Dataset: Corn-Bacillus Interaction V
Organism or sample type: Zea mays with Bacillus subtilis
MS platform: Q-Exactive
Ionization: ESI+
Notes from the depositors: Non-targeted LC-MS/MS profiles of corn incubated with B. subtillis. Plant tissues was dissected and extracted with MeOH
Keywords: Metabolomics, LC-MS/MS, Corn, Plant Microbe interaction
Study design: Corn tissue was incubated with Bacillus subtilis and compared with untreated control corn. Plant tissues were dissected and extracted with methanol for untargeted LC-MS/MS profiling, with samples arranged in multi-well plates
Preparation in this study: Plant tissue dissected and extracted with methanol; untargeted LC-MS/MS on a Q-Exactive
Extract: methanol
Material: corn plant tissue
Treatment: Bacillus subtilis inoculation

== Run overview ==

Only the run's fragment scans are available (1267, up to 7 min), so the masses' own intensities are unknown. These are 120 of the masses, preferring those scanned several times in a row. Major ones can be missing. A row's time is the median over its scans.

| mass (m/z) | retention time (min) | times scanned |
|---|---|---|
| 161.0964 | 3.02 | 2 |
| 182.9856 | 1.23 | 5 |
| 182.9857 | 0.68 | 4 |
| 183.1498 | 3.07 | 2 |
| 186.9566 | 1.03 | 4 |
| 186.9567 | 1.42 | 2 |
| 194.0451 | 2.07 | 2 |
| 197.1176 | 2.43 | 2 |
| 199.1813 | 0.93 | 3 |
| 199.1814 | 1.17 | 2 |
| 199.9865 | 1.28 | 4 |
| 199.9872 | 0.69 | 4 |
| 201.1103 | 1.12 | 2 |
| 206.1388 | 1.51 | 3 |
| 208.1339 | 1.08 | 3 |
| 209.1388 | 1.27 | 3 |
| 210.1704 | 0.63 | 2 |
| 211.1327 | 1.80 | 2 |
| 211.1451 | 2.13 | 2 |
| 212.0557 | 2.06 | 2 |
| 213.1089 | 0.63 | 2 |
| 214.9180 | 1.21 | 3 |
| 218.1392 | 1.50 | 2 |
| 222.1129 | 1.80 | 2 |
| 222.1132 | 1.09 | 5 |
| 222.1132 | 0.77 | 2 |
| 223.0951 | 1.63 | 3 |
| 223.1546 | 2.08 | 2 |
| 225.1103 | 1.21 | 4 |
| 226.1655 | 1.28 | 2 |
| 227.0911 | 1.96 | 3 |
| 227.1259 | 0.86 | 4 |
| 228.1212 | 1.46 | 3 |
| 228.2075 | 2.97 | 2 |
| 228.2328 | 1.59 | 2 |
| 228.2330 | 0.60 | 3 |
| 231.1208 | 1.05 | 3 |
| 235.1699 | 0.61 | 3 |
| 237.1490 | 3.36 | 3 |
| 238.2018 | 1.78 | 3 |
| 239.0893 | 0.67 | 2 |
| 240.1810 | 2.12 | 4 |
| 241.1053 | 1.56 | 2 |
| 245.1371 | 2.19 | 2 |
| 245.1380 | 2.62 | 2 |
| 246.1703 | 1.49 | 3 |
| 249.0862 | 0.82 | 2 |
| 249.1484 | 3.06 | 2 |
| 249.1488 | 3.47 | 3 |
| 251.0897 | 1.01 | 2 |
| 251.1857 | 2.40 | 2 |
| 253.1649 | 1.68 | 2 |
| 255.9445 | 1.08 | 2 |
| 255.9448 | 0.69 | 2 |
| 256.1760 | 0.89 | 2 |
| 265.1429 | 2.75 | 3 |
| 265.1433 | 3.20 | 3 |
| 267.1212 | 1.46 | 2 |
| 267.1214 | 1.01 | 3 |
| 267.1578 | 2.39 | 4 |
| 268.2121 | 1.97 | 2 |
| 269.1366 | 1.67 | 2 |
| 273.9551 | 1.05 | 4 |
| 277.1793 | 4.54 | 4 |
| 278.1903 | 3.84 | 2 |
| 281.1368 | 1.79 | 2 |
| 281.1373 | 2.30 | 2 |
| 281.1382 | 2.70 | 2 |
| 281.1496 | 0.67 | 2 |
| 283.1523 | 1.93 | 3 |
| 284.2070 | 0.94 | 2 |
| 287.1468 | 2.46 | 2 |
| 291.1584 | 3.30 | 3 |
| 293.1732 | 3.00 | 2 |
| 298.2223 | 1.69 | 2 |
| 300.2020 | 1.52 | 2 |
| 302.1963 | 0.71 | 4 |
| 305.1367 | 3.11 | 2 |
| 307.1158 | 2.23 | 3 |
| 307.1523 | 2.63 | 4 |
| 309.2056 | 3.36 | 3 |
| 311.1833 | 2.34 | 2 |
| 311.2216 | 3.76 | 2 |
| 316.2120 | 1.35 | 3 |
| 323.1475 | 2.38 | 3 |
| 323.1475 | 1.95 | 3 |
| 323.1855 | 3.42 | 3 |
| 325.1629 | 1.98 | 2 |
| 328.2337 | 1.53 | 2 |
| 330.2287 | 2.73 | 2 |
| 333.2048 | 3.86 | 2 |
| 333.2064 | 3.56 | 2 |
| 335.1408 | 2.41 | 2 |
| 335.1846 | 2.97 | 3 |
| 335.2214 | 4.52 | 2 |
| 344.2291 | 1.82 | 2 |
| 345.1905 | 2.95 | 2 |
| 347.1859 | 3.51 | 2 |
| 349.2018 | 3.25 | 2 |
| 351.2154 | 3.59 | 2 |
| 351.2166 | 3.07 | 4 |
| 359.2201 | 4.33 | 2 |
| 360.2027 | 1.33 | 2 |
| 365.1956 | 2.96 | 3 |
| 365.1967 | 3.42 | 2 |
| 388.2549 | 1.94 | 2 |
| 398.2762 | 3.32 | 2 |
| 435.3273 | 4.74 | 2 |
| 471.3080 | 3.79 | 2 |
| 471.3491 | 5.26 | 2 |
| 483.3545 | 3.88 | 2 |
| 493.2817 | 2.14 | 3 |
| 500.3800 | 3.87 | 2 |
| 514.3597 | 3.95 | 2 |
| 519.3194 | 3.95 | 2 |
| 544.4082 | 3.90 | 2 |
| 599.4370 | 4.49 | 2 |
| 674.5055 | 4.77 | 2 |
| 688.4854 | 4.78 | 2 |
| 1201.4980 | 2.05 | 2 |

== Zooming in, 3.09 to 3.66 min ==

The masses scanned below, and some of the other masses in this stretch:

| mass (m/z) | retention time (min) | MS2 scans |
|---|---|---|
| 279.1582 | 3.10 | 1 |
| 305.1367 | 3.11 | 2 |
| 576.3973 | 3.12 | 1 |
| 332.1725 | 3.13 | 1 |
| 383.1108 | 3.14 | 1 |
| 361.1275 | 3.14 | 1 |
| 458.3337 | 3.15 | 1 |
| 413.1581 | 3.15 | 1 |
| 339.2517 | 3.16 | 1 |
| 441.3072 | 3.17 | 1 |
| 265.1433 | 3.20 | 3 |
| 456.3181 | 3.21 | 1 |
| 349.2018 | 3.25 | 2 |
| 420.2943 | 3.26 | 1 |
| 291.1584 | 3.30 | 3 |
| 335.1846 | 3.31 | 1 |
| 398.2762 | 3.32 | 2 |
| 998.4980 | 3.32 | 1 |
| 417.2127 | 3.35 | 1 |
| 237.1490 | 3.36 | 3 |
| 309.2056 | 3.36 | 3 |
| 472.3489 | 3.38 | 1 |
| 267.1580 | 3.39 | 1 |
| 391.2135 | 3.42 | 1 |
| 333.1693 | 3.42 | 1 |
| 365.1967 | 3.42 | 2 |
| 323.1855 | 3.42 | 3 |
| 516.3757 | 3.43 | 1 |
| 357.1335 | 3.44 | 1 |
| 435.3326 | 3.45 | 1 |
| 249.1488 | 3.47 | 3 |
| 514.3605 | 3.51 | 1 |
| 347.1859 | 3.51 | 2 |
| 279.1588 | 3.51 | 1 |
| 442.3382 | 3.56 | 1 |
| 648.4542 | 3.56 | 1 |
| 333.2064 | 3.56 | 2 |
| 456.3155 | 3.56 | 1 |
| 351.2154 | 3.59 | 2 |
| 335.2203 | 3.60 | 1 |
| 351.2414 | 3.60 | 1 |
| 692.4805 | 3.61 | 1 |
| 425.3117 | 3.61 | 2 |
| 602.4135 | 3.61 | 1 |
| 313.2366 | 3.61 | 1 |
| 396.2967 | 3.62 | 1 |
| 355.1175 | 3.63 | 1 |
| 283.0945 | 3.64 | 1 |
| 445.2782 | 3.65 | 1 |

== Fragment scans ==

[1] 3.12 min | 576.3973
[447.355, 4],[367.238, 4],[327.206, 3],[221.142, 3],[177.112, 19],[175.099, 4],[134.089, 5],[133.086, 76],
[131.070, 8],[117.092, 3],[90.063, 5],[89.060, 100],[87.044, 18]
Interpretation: Ion C26H58NO12+, likely [M+NH4]+ of C26H54O12; structure open. Class: Organooxygen compounds.
Assigned peaks: 177.112 = C8H17O4+; 133.086 = C6H13O3+; 131.070 = C6H11O3+; 89.060 = C4H9O2+; 87.044 = C4H7O2+
Candidates for C26H54O12 [M+NH4]+, with the chance of each: COCCOCCOCCOCCOCCOCCOCCOCCOCCOCCOCCOC(C)C (0.21); CCCOCCOCCOCCOCCOCCOCCOCCOCCOCCOCCOCCOC (0.09); CCCOCCOCCOCCOCC(COCCOCCOCCOC)OCCOCCOCCOC (0.04); not listed (0.66)

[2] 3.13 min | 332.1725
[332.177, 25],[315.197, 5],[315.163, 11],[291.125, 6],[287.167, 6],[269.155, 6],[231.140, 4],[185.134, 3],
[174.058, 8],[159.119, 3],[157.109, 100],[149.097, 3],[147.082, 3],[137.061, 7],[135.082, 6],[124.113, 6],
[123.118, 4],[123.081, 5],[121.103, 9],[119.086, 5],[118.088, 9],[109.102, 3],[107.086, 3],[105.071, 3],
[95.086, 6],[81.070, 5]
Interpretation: Fragments with one fitting formula: 123.081 C8H11O+, 95.086 C7H11+. No formula scored well. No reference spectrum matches.

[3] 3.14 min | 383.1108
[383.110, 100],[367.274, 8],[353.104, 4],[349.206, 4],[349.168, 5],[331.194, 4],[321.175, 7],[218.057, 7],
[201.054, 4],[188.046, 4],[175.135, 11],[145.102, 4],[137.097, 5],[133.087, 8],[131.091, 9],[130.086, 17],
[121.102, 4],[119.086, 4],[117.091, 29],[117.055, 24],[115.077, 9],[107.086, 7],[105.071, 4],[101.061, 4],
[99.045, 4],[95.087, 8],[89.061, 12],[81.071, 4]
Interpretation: Best ion formula, uncertain: C19H20NaO7+.
Assigned peaks: 383.110 = precursor; 218.057 = C12H10O4+•; 201.054 = C12H9O3+; 188.046 = C11H8O3+•; 145.102 = C11H13+; 119.086 = C9H11+; 117.091 = C6H13O2+; 117.055 = C5H9O3+; 107.086 = C8H11+; 105.071 = C8H9+; 101.061 = C5H9O2+; 99.045 = C5H7O2+; 95.087 = C7H11+; 89.061 = C4H9O2+; 81.071 = C6H9+

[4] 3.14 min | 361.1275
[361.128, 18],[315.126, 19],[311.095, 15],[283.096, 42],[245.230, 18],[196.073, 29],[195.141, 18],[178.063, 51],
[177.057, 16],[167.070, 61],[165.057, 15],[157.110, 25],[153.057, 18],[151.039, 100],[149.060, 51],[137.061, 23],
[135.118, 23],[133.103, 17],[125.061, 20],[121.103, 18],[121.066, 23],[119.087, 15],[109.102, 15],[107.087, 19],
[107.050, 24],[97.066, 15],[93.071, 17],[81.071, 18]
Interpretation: Ion C19H21O7+, likely [M+H]+ of C19H20O7; structure open.
Assigned peaks: 361.128 = precursor; 283.096 = C17H15O4+; 196.073 = C10H12O4+•; 178.063 = C10H10O3+•; 167.070 = C9H11O3+; 151.039 = C8H7O3+; 149.060 = C9H9O2+; 107.087 = C8H11+; 107.050 = C7H7O+; 97.066 = C6H9O+; 93.071 = C7H9+; 81.071 = C6H9+

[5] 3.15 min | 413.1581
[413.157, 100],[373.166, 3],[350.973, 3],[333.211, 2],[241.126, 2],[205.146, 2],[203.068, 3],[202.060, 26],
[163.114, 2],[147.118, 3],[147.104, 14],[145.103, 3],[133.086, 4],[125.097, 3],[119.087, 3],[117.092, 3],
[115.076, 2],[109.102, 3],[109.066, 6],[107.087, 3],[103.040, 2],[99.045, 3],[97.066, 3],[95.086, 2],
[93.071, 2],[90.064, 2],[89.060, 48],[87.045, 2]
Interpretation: Ion formula C21H26NaO7+; adduct and structure open.
Assigned peaks: 413.157 = precursor; 373.166 = C21H25O6+; 203.068 = C10H12NaO3+; 202.060 = C10H11NaO3+•; 133.086 = C6H13O3+; 117.092 = C6H13O2+; 115.076 = C6H11O2+; 109.102 = C8H13+; 107.087 = C8H11+; 103.040 = C4H7O3+; 99.045 = C5H7O2+; 97.066 = C6H9O+; 95.086 = C7H11+; 89.060 = C4H9O2+; 87.045 = C4H7O2+

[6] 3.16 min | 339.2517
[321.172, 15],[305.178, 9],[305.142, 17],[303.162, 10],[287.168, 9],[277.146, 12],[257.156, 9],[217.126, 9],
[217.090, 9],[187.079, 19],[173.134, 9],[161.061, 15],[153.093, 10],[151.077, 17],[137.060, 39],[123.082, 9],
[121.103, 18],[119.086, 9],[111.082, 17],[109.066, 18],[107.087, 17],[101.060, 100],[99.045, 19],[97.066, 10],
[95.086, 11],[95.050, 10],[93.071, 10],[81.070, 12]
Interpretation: Fragments with one fitting formula: 119.086 C9H11+, 101.060 C5H9O2+, 95.086 C7H11+, 95.050 C6H7O+, 93.071 C7H9+, 81.070 C6H9+. No formula scored well. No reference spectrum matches.

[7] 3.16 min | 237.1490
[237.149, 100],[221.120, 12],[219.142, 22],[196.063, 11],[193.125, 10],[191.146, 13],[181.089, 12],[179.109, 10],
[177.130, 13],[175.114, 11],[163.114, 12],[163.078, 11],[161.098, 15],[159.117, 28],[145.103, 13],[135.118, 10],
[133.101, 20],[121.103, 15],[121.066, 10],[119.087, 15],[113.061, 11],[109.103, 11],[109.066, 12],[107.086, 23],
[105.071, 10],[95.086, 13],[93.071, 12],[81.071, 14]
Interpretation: Ion C14H21O3+, likely [M+H]+ of C14H20O3; structure open.

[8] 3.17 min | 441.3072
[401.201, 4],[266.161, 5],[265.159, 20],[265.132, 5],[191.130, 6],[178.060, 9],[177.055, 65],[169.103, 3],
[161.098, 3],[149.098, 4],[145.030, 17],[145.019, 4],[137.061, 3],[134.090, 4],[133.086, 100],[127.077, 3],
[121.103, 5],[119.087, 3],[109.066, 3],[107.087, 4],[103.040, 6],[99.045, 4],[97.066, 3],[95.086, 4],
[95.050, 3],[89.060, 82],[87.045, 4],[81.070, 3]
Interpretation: Best ion formula, uncertain: C21H45O9+. Class: Organooxygen compounds.
Assigned peaks: 177.055 = C10H9O3+; 133.086 = C6H13O3+; 103.040 = C4H7O3+; 99.045 = C5H7O2+; 95.086 = C7H11+; 89.060 = C4H9O2+

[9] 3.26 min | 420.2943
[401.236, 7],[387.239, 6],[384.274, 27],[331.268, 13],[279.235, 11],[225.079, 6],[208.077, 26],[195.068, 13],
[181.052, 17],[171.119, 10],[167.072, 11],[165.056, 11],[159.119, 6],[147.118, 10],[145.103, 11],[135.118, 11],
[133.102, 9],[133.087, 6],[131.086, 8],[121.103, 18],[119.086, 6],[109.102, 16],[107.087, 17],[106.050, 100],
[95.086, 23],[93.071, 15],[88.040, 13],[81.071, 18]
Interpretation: Neutral losses: 2 H2O to 384.274. Fragments with one fitting formula: 133.102 C10H13+, 131.086 C10H11+, 119.086 C9H11+, 106.050 C3H8NO3+, 95.086 C7H11+. No formula scored well. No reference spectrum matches.

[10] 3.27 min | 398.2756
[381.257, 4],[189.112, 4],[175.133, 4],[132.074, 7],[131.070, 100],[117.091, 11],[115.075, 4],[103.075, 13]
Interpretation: Ion C18H40NO8+, likely [M+NH4]+ of C18H36O8; structure open. Class: Organooxygen compounds.
Assigned peaks: 189.112 = C9H17O4+; 175.133 = C9H19O3+; 131.070 = C6H11O3+; 117.091 = C6H13O2+; 103.075 = C5H11O2+
Candidates for C18H36O8 [M+NH4]+, with the chance of each: CC(O)COC(C)COC(C)COC(C)COC(C)COC(C)C(=O)O (in silico) (0.14); CC(O)COC(C)COC(C)COC(C)C(=O)OC(C)COC(C)CO (0.05); not listed (0.81)

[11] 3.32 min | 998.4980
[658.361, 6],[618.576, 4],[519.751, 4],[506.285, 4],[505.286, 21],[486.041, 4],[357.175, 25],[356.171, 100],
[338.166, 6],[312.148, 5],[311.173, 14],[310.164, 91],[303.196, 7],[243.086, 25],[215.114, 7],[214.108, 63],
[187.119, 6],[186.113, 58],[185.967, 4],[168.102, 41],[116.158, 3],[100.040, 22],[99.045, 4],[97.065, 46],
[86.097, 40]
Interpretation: Fragments with one fitting formula: 97.065 C6H9O+, 86.097 C5H12N+. No formula scored well. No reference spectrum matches.

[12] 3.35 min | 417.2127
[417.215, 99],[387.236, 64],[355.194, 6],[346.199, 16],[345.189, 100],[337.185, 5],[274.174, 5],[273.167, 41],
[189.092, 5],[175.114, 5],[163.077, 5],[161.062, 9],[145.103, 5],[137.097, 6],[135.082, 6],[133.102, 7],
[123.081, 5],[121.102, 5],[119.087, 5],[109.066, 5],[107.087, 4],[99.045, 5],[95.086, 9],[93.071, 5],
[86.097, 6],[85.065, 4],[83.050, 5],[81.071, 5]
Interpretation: Fragments with one fitting formula: 123.081 C8H11O+, 99.045 C5H7O2+, 95.086 C7H11+. No formula scored well. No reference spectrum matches.

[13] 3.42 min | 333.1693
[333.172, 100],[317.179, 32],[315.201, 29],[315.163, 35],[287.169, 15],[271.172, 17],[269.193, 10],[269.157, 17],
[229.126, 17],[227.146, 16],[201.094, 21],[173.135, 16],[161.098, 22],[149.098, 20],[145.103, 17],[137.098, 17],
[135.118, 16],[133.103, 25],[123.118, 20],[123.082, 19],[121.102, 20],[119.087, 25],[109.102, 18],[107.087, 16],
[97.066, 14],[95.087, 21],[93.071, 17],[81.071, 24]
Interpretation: Fragments with one fitting formula: 97.066 C6H9O+, 93.071 C7H9+. No formula scored well. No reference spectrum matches.

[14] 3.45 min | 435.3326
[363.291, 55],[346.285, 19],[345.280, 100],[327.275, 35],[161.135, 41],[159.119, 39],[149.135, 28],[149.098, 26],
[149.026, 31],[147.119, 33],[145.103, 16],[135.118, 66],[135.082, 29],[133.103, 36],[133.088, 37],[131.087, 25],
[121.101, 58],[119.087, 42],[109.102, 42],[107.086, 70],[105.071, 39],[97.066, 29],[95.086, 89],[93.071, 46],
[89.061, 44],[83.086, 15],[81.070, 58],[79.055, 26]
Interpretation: Fragments with one fitting formula: 121.101 C9H13+, 107.086 C8H11+, 95.086 C7H11+, 83.086 C6H11+, 81.070 C6H9+, 79.055 C6H7+. No formula scored well. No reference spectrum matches.

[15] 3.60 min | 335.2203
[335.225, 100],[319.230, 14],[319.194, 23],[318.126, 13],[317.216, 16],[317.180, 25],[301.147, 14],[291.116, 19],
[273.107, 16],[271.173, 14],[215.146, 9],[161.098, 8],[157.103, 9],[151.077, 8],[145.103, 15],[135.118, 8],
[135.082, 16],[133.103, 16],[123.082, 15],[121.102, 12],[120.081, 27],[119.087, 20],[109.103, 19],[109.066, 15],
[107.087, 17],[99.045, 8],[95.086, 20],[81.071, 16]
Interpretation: Fragments with one fitting formula: 121.102 C9H13+, 120.081 C8H10N+. No formula scored well. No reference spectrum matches.

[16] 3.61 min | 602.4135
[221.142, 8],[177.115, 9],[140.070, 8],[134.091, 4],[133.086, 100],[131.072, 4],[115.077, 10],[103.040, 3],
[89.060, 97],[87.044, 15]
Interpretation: Ion C28H60NO12+, likely [M+NH4]+ of C28H56O12; structure open.
Assigned peaks: 133.086 = C6H13O3+; 89.060 = C4H9O2+; 87.044 = C4H7O2+

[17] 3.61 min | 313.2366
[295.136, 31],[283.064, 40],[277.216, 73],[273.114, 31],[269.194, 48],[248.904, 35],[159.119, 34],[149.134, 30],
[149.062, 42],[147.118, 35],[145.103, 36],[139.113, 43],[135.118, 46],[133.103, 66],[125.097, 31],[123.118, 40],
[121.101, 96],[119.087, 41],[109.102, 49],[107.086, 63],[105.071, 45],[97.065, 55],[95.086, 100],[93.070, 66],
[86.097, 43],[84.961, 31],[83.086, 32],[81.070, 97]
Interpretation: Neutral losses: 2 H2O to 277.216. Fragments with one fitting formula: 121.101 C9H13+, 107.086 C8H11+, 97.065 C6H9O+, 95.086 C7H11+, 93.070 C7H9+, 83.086 C6H11+, 81.070 C6H9+. No formula scored well. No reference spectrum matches.

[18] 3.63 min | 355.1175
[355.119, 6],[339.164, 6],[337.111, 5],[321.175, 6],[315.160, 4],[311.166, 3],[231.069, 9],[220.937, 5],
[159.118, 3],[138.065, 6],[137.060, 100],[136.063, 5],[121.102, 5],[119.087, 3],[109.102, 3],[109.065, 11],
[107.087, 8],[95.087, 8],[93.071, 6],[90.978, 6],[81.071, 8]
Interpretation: Fragments with one fitting formula: 109.065 C7H9O+, 93.071 C7H9+. No formula scored well. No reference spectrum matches.

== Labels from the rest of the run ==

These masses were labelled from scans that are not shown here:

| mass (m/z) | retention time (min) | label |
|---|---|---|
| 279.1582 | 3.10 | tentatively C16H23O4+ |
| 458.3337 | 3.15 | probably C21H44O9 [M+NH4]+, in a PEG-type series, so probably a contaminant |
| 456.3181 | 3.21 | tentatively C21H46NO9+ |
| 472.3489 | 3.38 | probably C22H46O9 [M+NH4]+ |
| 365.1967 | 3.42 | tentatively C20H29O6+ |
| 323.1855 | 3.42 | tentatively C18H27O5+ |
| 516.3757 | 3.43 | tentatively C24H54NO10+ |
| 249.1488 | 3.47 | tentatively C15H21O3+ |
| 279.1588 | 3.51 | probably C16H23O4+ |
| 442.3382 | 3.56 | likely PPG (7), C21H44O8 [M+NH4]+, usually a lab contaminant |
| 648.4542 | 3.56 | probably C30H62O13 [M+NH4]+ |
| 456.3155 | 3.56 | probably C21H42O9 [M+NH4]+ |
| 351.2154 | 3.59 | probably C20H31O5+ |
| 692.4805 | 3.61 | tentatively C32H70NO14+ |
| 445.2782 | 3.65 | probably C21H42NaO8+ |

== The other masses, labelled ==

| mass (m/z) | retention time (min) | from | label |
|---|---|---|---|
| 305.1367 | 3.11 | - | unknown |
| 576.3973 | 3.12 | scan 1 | probably C26H54O12 [M+NH4]+, in a PEG-type series, so probably a contaminant |
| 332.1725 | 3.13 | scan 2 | unknown |
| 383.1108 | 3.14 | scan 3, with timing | probably [M+Na]+ of the molecule that gives 361.1275 (C19H20O7) |
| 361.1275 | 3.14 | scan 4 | probably C19H20O7 [M+H]+ |
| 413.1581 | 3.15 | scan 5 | C21H26NaO7+ |
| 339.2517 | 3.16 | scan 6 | unknown |
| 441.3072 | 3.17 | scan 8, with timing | probably [M+H]+ of the molecule that gives 458.3337 (C21H44O9), in a PEG-type series, so probably a contaminant |
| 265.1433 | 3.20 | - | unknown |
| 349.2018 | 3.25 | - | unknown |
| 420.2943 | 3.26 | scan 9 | unknown |
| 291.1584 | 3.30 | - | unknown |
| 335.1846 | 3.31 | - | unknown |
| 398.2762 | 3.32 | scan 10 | probably C18H36O8 [M+NH4]+ |
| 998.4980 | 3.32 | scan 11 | unknown |
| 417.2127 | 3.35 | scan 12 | unknown |
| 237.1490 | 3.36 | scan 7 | probably C14H20O3 [M+H]+ |
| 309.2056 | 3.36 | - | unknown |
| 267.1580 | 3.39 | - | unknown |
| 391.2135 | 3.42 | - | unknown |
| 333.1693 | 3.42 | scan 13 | unknown |
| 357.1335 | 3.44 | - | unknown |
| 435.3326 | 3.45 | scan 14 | unknown |
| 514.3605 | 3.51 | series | probably a PEG-type polymer or detergent, in a series with steps of C2H4O |
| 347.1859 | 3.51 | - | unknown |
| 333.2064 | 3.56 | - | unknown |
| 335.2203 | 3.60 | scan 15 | unknown |
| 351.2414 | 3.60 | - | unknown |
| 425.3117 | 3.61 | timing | probably [M+H]+ of the molecule that gives 442.3382 (likely PPG (7)), usually a lab contaminant |
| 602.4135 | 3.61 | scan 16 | probably C28H56O12 [M+NH4]+, in a PEG-type series, so probably a contaminant |
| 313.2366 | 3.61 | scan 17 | unknown |
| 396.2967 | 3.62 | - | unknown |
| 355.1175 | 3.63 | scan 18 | unknown |
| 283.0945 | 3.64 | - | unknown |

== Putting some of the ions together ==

- At 3.14 min, 2 masses probably come from one molecule, C19H20O7: 361.1275 [M+H]+ and 383.1108 [M+Na]+.
- At 3.15 min, 2 masses probably come from one molecule, C21H44O9, in a PEG-type series, so probably a contaminant: 458.3337 [M+NH4]+ and 441.3072 [M+H]+.
- At 3.56 min, 2 masses probably come from one molecule, likely PPG (7) (C21H44O8), usually a lab contaminant: 442.3382 [M+NH4]+ and 425.3117 [M+H]+.